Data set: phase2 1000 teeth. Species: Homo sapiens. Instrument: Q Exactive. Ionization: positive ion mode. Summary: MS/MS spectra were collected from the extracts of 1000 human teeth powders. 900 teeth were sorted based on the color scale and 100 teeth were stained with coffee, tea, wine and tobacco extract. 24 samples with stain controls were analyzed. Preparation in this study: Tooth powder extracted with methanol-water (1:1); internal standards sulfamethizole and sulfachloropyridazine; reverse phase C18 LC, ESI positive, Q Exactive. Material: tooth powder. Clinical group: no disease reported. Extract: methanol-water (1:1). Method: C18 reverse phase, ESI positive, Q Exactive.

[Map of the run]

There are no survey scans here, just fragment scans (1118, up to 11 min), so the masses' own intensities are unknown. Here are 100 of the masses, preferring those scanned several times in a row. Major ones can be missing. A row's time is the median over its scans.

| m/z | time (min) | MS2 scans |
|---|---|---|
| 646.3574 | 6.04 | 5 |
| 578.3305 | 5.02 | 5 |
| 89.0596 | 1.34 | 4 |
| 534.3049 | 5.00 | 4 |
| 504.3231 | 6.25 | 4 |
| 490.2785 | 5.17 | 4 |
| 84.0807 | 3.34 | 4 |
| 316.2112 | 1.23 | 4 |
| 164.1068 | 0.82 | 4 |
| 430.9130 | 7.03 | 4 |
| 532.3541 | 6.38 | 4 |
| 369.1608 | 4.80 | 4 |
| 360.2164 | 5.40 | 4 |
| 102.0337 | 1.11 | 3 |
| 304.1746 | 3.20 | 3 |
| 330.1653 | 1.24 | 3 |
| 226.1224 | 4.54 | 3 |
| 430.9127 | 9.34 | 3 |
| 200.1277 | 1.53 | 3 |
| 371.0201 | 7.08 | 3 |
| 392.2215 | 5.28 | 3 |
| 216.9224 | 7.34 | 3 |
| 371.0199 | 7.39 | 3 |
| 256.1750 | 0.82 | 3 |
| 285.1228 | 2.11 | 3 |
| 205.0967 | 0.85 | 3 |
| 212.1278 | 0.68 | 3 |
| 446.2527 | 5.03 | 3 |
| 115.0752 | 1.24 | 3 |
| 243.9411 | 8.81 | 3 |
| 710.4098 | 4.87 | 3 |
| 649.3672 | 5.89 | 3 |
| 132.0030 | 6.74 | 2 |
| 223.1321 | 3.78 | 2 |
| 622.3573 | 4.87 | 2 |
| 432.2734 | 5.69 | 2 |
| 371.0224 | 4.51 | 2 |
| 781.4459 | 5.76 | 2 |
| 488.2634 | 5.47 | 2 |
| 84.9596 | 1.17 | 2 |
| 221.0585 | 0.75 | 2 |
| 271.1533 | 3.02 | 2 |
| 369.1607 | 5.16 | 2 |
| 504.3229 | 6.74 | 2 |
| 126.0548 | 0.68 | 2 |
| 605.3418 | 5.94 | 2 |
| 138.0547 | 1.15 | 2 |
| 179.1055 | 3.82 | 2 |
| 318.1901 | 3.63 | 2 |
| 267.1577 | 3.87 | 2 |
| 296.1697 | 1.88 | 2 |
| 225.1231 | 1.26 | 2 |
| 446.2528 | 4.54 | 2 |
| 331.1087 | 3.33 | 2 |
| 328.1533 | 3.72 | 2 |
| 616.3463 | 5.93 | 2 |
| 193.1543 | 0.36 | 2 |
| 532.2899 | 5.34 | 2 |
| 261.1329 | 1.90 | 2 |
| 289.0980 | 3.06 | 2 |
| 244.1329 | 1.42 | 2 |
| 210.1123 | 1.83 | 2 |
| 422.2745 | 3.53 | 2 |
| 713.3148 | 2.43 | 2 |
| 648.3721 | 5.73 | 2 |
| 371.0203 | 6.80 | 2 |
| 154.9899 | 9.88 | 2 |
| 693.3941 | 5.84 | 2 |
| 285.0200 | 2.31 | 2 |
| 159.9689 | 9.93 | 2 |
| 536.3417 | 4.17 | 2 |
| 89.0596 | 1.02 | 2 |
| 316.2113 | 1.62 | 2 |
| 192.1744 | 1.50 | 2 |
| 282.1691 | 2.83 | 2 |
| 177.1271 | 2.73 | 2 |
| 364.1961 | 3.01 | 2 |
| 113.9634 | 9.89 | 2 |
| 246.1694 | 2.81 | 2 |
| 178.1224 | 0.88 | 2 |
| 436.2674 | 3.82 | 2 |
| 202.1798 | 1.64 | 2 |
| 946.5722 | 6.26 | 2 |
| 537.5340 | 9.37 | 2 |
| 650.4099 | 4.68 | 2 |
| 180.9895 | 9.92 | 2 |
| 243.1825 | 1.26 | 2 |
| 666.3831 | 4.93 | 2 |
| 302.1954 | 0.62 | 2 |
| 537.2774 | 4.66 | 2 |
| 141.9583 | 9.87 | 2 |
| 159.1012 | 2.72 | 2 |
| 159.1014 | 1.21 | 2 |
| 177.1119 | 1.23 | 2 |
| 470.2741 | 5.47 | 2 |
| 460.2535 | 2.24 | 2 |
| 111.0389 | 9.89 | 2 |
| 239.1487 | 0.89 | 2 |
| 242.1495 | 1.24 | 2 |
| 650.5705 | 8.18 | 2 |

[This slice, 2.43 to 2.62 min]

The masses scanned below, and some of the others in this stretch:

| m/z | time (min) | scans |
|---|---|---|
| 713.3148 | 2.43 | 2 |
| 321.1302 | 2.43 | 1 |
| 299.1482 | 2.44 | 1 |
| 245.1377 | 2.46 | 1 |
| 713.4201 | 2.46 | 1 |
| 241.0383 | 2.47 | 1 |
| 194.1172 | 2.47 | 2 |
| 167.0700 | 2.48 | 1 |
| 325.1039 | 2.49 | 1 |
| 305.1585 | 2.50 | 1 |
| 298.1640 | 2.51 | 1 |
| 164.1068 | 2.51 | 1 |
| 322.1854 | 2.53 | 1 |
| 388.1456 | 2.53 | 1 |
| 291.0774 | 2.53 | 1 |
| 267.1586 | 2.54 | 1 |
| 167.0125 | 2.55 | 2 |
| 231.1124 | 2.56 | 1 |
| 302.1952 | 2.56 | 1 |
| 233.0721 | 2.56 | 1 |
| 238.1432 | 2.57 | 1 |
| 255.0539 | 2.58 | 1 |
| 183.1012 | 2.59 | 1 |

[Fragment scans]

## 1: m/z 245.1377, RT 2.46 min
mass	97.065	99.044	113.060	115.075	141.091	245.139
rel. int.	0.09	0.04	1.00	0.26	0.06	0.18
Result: C12H21O5+; most likely C12H20O5 as [M+H]+. No structure assigned.
Annotated peaks:
  245.139: C12H21O5+ precursor
  141.091: C8H13O2+ (loss of C4H8O3)
  115.075: C6H11O2+ (loss of C6H10O3)
  113.060: C6H9O2+ (loss of C6H12O3)
  99.044: C5H7O2+ (loss of C7H14O3)
  97.065: C6H9O+ (loss of C6H12O4)

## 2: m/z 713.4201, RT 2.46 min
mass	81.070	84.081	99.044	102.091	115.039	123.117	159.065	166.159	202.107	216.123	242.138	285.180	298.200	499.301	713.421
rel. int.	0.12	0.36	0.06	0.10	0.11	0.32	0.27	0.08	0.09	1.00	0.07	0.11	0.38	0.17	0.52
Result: Ion formula probably C36H61N2O12+.
Annotated peaks:
  713.421: C36H61N2O12+ precursor
  499.301: C25H43N2O8+
  298.200: C16H28NO4+
  285.180: C14H25N2O4+
  242.138: C12H20NO4+
  216.123: C10H18NO4+
  202.107: C9H16NO4+
  166.159: C11H20N+
  159.065: C7H11O4+
  123.117: C9H15+
  115.039: C5H7O3+
  102.091: C5H12NO+
  99.044: C5H7O2+
  84.081: C5H10N+
  81.070: C6H9+

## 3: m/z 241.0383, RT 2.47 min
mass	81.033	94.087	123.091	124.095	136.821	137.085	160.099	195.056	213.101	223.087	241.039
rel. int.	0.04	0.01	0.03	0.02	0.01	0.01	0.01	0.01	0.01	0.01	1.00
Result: Ion formula probably C12H11NaO2P+.

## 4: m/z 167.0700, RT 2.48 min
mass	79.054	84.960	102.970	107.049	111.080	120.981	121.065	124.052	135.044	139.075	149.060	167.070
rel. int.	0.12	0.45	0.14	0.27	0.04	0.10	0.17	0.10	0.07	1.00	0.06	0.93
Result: C9H11O3+; most likely C9H10O3 as [M+H]+. No structure assigned.
Annotated peaks:
  167.070: C9H11O3+ precursor
  149.060: C9H9O2+ (loss of H2O)
  139.075: C8H11O2+ (loss of CO)
  135.044: C8H7O2+ (loss of CH4O)
  124.052: C7H8O2+•
  121.065: C8H9O+ (loss of CH2O2)
  111.080: C7H11O+ (loss of C2O2)
  107.049: C7H7O+ (loss of C2H4O2)
  79.054: C6H7+ (loss of C3H4O3)

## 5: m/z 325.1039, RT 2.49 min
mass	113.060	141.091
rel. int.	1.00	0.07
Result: Ion formula probably C17H18NaO5+.
Annotated peaks:
  141.091: C8H13O2+ (loss of C9H5NaO3)
  113.060: C6H9O2+

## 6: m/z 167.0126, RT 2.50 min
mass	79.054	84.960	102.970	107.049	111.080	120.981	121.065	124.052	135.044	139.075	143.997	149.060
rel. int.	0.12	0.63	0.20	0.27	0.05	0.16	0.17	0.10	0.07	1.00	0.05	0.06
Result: Probably not a sample metabolite as such: calcium adduct ion, CaC5H7N2O2+. A better scan would help confirm this.

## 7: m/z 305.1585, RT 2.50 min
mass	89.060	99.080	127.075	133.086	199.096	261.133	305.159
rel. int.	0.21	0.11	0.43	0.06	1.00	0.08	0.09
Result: Ion formula probably C14H25O7+.
Annotated peaks:
  305.159: C14H25O7+ precursor
  261.133: C12H21O6+ (loss of C2H4O)
  199.096: C10H15O4+ (loss of C4H10O3)
  133.086: C6H13O3+ (loss of C8H12O4)
  127.075: C7H11O2+ (loss of C7H14O5)
  99.080: C6H11O+
  89.060: C4H9O2+

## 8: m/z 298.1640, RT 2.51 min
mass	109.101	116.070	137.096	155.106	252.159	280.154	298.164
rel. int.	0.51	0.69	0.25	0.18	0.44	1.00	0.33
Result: C15H24NO5+; most likely C15H23NO5 as [M+H]+. No structure assigned. Likely class: Carboxylic acids and derivatives.
Annotated peaks:
  298.164: C15H24NO5+ precursor
  280.154: C15H22NO4+ (loss of H2O)
  252.159: C14H22NO3+ (loss of CH2O2)
  155.106: C9H15O2+ (loss of C6H9NO3)
  137.096: C9H13O+ (loss of C6H11NO4)
  116.070: C5H10NO2+ (loss of C10H14O3)
  109.101: C8H13+ (loss of C7H11NO5)
Candidates for C15H23NO5 [M+H]+, with the chance of each:
  CC1(C(=O)N2CCCC2C(=O)O)CCC(C(=O)O)C1(C)C (0.15)
  CC1(C(=O)O)CCC(C(=O)N2CCCC2C(=O)O)C1(C)C (in silico) (0.13)
  none of these (0.72)

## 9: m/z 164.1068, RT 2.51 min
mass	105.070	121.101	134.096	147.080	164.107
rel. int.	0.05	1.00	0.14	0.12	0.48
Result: C10H14NO+; most likely C10H13NO as [M+H]+. No structure assigned. Likely class: Benzene and substituted derivatives.
Annotated peaks:
  164.107: C10H14NO+ precursor
  147.080: C10H11O+ (loss of NH3)
  134.096: C9H12N+ (loss of CH2O)
  121.101: C9H13+ (loss of HNCO)
  105.070: C8H9+ (loss of C2H5NO)
Candidates for C10H13NO [M+H]+, with the chance of each:
  2,4,6-trimethylbenzamide, Cc1cc(C)c(C(N)=O)c(C)c1 (0.06)
  2,3,6-trimethylbenzamide, Cc1ccc(C)c(C(N)=O)c1C (0.04)
  none of these (0.90)

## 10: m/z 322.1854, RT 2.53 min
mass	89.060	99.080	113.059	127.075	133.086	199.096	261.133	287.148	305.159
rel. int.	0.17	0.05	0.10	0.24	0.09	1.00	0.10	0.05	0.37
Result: C14H28NO7+; most likely C14H24O7 as [M+NH4]+. No structure assigned. Some main peaks are unassigned, so the spectrum may be mixed.

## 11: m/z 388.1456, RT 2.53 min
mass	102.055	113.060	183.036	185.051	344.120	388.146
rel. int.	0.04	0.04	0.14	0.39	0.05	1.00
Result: Ion formula probably C24H23NO2P+.

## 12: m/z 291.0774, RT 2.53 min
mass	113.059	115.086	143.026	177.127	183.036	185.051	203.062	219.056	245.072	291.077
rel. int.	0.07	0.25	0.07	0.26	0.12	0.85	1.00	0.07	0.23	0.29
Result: Probably not a sample metabolite as such: calcium adduct ion, CaC13H17NO4+.

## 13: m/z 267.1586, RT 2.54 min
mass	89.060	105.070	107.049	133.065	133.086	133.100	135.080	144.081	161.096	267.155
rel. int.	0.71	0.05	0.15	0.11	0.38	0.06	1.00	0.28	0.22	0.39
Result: Composition C15H23O4+; not identified further.
Annotated peaks:
  161.096: C11H13O+ (loss of C4H10O3)
  135.080: C9H11O+ (loss of C6H12O3)
  133.100: C10H13+ (loss of C5H10O4)
  133.065: C9H9O+ (loss of C6H14O3)
  107.049: C7H7O+ (loss of C8H16O3)
  105.070: C8H9+ (loss of C7H14O4)

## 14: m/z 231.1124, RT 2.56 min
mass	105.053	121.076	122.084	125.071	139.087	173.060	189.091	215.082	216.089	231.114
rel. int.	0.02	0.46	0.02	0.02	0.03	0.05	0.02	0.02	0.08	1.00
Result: C13H15N2O2+; most likely C13H14N2O2 as [M+H]+. No structure assigned.
Annotated peaks:
  231.114: C13H15N2O2+ precursor
  216.089: C12H12N2O2+•
  215.082: C12H11N2O2+ (loss of CH4)
  189.091: C12H13O2+ (loss of CH2N2)
  173.060: C11H9O2+ (loss of C2H6N2)
  139.087: C7H11N2O+ (loss of C6H4O)
  125.071: C6H9N2O+ (loss of C7H6O)
  121.076: C7H9N2+ (loss of C6H6O2)

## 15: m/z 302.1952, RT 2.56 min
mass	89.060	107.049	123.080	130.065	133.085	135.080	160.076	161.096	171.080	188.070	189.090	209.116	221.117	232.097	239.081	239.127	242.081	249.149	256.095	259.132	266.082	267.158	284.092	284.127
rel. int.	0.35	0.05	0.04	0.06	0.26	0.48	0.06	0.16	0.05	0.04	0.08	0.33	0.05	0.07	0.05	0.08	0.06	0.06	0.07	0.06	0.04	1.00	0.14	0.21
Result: C15H28NO5+; most likely C15H24O5 as [M+NH4]+. No structure assigned.
Annotated peaks:
  267.158: C15H23O4+ (loss of H2O + NH3)
  239.127: C13H19O4+
  221.117: C13H17O3+
  209.116: C12H17O3+
  189.090: C12H13O2+
  171.080: C12H11O+
  161.096: C11H13O+
  160.076: C10H10NO+
  135.080: C9H11O+
  133.085: C6H13O3+ (loss of C9H15NO2)
  123.080: C8H11O+ (loss of C7H17NO4)
  107.049: C7H7O+
  89.060: C4H9O2+

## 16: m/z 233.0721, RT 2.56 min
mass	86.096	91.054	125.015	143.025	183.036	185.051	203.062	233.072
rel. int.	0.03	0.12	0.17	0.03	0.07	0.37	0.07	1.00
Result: C13H14O2P+; most likely C13H13O2P as [M+H]+. No structure assigned. Likely class: Benzene and substituted derivatives.
Annotated peaks:
  233.072: C13H14O2P+ precursor
  143.025: C6H8O2P+ (loss of C7H6)
Candidates for C13H13O2P [M+H]+, with the chance of each:
  (Diphenylphosphoryl)methanol, O=P(CO)(c1ccccc1)c1ccccc1 (0.46)
  none of these (0.54)

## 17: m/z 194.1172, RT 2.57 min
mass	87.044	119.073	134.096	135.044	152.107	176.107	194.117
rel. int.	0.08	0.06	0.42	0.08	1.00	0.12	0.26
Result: C11H16NO2+; most likely C11H15NO2 as [M+H]+. No structure assigned.
Annotated peaks:
  194.117: C11H16NO2+ precursor
  176.107: C11H14NO+ (loss of H2O)
  152.107: C9H14NO+ (loss of C2H2O)
  135.044: C8H7O2+ (loss of C3H9N)
  134.096: C9H12N+ (loss of C2H4O2)
  87.044: C4H7O2+ (loss of C7H9N)

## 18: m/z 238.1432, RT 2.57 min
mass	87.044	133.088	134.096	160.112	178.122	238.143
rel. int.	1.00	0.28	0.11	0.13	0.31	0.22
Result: C13H20NO3+; most likely C13H19NO3 as [M+H]+. No structure assigned. Likely class: Benzene and substituted derivatives.
Annotated peaks:
  238.143: C13H20NO3+ precursor
  178.122: C11H16NO+ (loss of C2H4O2)
  160.112: C11H14N+ (loss of C2H6O3)
  134.096: C9H12N+ (loss of C4H8O3)
  87.044: C4H7O2+ (loss of C9H13NO)
Candidates for C13H19NO3 [M+H]+, with the chance of each:
  2-[N-(2-hydroxyethyl)-3-methylanilino]ethyl acetate, CC(=O)OCCN(CCO)c1cccc(C)c1 (in silico) (0.19)
  CC(=O)OCCN(CCO)c1ccc(C)cc1 (in silico) (0.05)
  none of these (0.76)

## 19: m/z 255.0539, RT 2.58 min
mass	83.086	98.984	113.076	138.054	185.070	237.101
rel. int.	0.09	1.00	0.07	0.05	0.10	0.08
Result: Comes out with scan 16, and the two masses fit one molecule, C13H13O2P, as [M+H]+ there and [M+Na]+ here. The ion is then C13H13NaO2P+.

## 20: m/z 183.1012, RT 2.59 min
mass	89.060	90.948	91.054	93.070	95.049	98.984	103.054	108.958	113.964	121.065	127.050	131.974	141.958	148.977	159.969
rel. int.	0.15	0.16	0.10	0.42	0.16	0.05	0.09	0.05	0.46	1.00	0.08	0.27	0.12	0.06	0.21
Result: Tentatively 2-(2-phenoxyethoxy)ethanol, OCCOCCOc1ccccc1 (C10H14O3, [M+H]+).
Annotated peaks:
  121.065: C8H9O+ (loss of C2H6O2)
  103.054: C8H7+
  95.049: C6H7O+ (loss of C4H8O2)
  93.070: C7H9+ (loss of C3H6O3)
  91.054: C7H7+ (loss of C3H8O3)
  89.060: C4H9O2+ (loss of C6H6O)
Candidates for C10H14O3 [M+H]+, with the chance of each:
  2-(2-phenoxyethoxy)ethanol, OCCOCCOc1ccccc1 (0.66)
  none of these (0.34)

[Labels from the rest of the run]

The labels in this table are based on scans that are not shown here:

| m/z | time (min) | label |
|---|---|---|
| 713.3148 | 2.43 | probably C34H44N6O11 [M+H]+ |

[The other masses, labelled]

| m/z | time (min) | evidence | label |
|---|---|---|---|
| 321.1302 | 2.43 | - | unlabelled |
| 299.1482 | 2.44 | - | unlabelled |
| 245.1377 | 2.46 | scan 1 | probably C12H20O5 [M+H]+ |
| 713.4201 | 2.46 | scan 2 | tentatively C36H61N2O12+ |
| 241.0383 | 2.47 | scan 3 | tentatively C12H11NaO2P+ |
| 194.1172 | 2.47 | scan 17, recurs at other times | probably C11H15NO2 [M+H]+ (perhaps background, or a peak's tail) |
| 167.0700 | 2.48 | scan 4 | probably C9H10O3 [M+H]+ |
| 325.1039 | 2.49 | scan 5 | tentatively C17H18NaO5+ |
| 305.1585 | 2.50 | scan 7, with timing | probably [M+H]+ of the molecule that gives 322.1854 (C14H24O7) |
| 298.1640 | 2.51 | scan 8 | probably C15H23NO5 [M+H]+ |
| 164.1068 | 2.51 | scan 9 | probably C10H13NO [M+H]+ |
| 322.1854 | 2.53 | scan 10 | probably C14H24O7 [M+NH4]+ (the spectrum may be mixed) |
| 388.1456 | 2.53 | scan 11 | tentatively C24H23NO2P+ |
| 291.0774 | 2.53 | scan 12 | probably a calcium adduct ion |
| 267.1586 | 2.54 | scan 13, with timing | probably [M+H-H2O]+ of the molecule that gives 302.1952 (C15H24O5) |
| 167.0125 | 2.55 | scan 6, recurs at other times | probably a calcium adduct ion (perhaps background, or a peak's tail) |
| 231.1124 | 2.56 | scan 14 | probably C13H14N2O2 [M+H]+ |
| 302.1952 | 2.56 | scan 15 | probably C15H24O5 [M+NH4]+ |
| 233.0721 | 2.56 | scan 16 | probably C13H13O2P [M+H]+ |
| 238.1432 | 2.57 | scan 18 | probably C13H19NO3 [M+H]+ |
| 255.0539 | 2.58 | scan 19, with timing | probably [M+Na]+ of the molecule that gives 233.0721 (C13H13O2P) |
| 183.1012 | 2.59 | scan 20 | tentatively 2-(2-phenoxyethoxy)ethanol, C10H14O3 [M+H]+, usually a lab contaminant |

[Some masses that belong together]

- At 2.53 min, 2 masses probably come from one molecule, C14H24O7: 322.1854 [M+NH4]+ and 305.1585 [M+H]+.
- At 2.56 min, 2 masses probably come from one molecule, C15H24O5: 302.1952 [M+NH4]+ and 267.1586 [M+H-H2O]+.
- At 2.56 min, 2 masses probably come from one molecule, C13H13O2P: 233.0721 [M+H]+ and 255.0539 [M+Na]+.